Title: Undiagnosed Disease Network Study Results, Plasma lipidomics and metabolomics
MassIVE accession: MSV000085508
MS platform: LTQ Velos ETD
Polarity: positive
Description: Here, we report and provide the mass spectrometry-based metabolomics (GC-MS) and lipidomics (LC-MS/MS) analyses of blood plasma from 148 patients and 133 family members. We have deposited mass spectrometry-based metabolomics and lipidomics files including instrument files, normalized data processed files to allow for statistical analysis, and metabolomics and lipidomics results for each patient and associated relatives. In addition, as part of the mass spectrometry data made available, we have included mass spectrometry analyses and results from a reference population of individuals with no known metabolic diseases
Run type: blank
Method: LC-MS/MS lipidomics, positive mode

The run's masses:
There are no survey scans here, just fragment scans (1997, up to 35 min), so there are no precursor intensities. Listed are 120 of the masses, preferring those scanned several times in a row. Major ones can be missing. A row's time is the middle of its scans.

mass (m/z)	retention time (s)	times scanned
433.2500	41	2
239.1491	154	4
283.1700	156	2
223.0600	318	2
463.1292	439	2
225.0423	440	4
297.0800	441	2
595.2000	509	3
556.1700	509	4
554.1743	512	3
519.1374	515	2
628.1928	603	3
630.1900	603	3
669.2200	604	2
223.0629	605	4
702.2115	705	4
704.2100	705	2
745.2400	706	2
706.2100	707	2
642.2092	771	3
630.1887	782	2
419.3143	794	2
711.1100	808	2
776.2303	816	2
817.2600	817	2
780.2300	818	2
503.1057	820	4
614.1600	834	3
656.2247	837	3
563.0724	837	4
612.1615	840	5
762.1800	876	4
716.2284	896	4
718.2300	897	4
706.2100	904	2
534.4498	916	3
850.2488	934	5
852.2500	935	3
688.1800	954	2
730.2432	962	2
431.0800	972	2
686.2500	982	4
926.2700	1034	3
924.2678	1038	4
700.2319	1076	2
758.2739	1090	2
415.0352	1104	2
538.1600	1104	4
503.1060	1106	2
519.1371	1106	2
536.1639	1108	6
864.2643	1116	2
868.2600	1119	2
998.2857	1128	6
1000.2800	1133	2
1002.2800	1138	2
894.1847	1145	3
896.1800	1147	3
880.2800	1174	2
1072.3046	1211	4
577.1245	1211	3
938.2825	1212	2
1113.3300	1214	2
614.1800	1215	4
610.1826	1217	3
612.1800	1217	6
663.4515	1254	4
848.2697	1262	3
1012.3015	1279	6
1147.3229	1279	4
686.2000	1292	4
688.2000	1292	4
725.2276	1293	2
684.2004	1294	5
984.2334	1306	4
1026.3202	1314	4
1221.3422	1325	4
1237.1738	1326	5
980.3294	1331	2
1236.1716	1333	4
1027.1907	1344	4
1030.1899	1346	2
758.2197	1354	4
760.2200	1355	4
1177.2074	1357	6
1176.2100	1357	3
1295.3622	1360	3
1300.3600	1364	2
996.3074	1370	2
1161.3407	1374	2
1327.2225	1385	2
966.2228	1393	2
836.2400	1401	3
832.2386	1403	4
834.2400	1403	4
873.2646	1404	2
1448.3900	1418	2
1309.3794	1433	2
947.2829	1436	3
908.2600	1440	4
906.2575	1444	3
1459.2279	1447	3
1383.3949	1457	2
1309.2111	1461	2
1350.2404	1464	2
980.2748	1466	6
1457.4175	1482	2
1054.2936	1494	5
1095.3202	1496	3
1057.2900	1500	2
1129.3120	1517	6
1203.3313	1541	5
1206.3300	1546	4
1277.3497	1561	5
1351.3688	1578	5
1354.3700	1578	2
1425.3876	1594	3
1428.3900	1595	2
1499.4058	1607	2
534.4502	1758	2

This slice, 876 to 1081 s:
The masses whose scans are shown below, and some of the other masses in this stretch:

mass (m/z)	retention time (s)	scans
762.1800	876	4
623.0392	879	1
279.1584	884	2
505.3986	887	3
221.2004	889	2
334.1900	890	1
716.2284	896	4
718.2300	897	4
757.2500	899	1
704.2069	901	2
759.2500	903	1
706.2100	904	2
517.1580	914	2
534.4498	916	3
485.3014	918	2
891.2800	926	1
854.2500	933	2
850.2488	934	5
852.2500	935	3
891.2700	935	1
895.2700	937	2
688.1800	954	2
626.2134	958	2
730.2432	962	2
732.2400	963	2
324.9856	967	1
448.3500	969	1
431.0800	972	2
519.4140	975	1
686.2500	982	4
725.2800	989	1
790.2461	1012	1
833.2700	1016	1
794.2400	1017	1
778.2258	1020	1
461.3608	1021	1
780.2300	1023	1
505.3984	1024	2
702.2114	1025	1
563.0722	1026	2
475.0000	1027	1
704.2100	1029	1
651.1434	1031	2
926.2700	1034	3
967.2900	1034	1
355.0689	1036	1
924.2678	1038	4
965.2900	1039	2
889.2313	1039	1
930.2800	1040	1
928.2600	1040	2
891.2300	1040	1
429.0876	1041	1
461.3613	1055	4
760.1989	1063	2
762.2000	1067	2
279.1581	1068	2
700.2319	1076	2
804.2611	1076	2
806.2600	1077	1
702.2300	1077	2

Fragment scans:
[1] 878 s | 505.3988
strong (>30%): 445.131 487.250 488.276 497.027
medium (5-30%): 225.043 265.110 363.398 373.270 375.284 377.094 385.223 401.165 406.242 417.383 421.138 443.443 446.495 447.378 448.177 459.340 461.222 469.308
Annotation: Ion formula probably C30H53N2O4+. A better scan would help confirm this. Some main peaks are unassigned, so the spectrum may be mixed.

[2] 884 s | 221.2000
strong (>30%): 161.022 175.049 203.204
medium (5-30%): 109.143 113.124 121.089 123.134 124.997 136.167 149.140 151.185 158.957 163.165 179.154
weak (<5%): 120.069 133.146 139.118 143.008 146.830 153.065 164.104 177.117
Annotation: Neutral losses: C3H6 to 179.154.

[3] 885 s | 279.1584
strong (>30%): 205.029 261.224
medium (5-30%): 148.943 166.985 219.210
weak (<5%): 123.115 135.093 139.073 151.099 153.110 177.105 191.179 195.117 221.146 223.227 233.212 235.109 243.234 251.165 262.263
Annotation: Composition C16H23O4+; not identified further. A better scan would help confirm this. Some main peaks are unassigned, so the spectrum may be mixed.

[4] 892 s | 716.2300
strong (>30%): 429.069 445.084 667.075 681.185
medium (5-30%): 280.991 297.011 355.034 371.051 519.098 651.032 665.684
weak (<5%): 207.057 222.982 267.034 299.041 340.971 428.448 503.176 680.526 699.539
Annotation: Reads as siloxane background ion. A better scan would help confirm this.

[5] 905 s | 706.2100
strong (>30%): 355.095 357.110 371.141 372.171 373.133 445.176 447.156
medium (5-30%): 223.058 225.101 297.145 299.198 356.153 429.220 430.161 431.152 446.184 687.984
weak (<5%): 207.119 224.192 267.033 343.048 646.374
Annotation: Reads as siloxane background ion. A better scan would help confirm this.

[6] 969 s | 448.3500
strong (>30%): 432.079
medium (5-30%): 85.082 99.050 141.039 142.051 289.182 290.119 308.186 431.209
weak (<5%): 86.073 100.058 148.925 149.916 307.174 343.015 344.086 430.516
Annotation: Ion formula probably C28H47O4+. The selected precursor is its M+1 isotope peak.

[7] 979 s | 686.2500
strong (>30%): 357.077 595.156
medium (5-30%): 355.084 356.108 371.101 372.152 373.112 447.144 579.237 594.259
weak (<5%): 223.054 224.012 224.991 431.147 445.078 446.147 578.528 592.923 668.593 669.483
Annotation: Reads as siloxane background ion. A better scan would help confirm this.

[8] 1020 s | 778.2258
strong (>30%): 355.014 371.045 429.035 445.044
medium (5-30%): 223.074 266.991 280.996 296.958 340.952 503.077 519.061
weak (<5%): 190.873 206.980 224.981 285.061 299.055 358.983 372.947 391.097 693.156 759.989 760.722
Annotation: Reads as siloxane background ion. A better scan would help confirm this.

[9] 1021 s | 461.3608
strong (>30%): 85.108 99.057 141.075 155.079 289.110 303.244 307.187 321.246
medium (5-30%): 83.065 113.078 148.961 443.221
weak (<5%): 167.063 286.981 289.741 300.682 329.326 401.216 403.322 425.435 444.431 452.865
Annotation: Ion formula probably C29H49O4+. A better scan would help confirm this. Some main peaks are unassigned, so the spectrum may be mixed.

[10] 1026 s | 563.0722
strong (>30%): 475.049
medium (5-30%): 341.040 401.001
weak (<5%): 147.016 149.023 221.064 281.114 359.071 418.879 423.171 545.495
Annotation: Reads as siloxane background ion. A better scan would help confirm this.

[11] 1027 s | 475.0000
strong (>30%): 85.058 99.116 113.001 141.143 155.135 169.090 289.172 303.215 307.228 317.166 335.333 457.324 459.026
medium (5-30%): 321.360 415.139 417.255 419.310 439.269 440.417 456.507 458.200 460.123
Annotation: Low-mass fragments fit 99.116 C7H15+.

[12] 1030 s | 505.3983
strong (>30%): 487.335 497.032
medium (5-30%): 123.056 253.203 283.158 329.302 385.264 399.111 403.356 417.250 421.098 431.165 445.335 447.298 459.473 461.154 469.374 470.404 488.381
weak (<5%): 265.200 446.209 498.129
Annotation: Ion formula probably C30H53N2O4+. A better scan would help confirm this. Some main peaks are unassigned, so the spectrum may be mixed.

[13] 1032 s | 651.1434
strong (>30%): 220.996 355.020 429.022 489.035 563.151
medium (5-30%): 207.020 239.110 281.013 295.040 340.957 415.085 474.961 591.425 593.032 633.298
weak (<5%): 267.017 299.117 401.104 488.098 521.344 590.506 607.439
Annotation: Reads as siloxane background ion. A better scan would help confirm this.

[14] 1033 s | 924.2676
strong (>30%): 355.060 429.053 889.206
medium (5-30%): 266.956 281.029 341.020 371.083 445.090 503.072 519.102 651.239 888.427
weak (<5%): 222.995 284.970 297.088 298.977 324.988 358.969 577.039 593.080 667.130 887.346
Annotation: Reads as siloxane background ion. A better scan would help confirm this.

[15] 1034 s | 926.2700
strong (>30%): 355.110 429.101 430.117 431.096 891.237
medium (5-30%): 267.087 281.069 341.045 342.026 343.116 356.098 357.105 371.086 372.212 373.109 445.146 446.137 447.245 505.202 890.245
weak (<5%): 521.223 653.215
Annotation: Reads as siloxane background ion. A better scan would help confirm this.

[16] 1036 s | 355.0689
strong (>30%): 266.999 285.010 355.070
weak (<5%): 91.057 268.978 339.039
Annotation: Reads as siloxane background ion.

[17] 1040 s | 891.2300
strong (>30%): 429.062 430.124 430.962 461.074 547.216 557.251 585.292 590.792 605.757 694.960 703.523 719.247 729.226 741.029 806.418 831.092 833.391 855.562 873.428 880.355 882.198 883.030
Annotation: Ion formula probably C42H44NaO20+. Some main peaks are unassigned, so the spectrum may be mixed.

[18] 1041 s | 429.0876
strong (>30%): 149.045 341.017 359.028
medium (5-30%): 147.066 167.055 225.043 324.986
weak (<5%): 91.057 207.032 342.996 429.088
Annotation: Reads as siloxane background ion.

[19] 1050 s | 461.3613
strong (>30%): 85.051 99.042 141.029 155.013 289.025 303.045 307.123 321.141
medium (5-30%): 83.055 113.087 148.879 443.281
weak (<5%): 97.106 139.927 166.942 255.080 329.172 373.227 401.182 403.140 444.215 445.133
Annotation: Composition C29H49O4+; not identified further. A better scan would help confirm this. Some main peaks are unassigned, so the spectrum may be mixed.

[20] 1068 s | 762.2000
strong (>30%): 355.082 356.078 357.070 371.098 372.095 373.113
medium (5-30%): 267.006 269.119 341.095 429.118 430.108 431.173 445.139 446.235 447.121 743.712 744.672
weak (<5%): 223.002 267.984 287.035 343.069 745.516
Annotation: Reads as siloxane background ion. A better scan would help confirm this.

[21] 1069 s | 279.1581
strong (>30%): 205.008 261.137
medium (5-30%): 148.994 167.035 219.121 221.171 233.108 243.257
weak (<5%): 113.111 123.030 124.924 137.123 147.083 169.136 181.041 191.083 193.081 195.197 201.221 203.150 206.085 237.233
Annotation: Composition C16H23O4+; not identified further. A better scan would help confirm this. Some main peaks are unassigned, so the spectrum may be mixed.

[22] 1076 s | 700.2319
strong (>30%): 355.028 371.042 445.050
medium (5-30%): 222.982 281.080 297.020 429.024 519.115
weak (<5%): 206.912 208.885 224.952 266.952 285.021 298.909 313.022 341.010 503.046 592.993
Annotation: Reads as siloxane background ion. A better scan would help confirm this.

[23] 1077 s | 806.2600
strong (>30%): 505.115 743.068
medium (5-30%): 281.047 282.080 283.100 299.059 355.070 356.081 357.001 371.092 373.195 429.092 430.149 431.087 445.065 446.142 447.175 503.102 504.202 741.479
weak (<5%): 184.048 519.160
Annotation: Reads as siloxane background ion. A better scan would help confirm this.

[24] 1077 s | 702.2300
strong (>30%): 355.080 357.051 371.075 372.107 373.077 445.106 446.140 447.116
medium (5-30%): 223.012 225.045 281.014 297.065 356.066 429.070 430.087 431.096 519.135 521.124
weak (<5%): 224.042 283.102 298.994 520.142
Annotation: Reads as siloxane background ion. A better scan would help confirm this.

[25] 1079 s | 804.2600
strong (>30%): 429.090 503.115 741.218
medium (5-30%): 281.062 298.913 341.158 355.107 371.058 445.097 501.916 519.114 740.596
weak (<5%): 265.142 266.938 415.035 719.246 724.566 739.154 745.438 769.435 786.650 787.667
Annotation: Reads as siloxane background ion. A better scan would help confirm this.

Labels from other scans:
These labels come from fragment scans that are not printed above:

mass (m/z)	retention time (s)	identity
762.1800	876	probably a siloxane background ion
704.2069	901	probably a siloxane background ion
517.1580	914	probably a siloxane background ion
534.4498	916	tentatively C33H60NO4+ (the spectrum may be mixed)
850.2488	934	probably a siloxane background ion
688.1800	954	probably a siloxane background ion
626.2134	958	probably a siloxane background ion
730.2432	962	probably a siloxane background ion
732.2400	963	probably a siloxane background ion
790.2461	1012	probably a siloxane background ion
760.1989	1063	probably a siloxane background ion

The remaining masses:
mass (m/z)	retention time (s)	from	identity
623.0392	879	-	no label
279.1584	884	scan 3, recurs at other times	probably C16H23O4+ (the spectrum may be mixed) (perhaps background, or a peak's tail)
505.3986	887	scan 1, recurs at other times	tentatively C30H53N2O4+ (the spectrum may be mixed) (perhaps background, or a peak's tail)
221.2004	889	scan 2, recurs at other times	no label (perhaps background, or a peak's tail)
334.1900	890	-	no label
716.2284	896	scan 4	probably a siloxane background ion
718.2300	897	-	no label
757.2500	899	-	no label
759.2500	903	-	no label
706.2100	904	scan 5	probably a siloxane background ion
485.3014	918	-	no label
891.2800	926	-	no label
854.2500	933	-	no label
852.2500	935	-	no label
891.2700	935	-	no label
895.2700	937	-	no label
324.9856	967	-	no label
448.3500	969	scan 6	perhaps an isotope peak of C28H47O4+
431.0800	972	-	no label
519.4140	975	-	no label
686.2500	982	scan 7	probably a siloxane background ion
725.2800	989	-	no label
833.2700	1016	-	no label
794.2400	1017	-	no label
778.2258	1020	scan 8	probably a siloxane background ion
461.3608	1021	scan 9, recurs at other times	tentatively C29H49O4+ (the spectrum may be mixed) (perhaps background, or a peak's tail)
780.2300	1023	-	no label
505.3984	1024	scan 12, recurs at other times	tentatively C30H53N2O4+ (the spectrum may be mixed) (perhaps background, or a peak's tail)
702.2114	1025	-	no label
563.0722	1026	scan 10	probably a siloxane background ion
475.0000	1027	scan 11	no label
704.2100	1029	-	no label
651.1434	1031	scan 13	probably a siloxane background ion
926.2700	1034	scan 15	probably a siloxane background ion
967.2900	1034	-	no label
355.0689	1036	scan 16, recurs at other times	probably a siloxane background ion (perhaps background, or a peak's tail)
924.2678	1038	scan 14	probably a siloxane background ion
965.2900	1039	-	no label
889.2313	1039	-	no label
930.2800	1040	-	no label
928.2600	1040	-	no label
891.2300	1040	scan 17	tentatively C42H44NaO20+ (the spectrum may be mixed)
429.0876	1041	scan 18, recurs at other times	probably a siloxane background ion (perhaps background, or a peak's tail)
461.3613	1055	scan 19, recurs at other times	probably C29H49O4+ (the spectrum may be mixed) (perhaps background, or a peak's tail)
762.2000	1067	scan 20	probably a siloxane background ion
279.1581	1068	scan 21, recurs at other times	probably C16H23O4+ (the spectrum may be mixed) (perhaps background, or a peak's tail)
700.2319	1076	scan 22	probably a siloxane background ion
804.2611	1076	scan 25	probably a siloxane background ion
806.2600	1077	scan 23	probably a siloxane background ion
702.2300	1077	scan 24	probably a siloxane background ion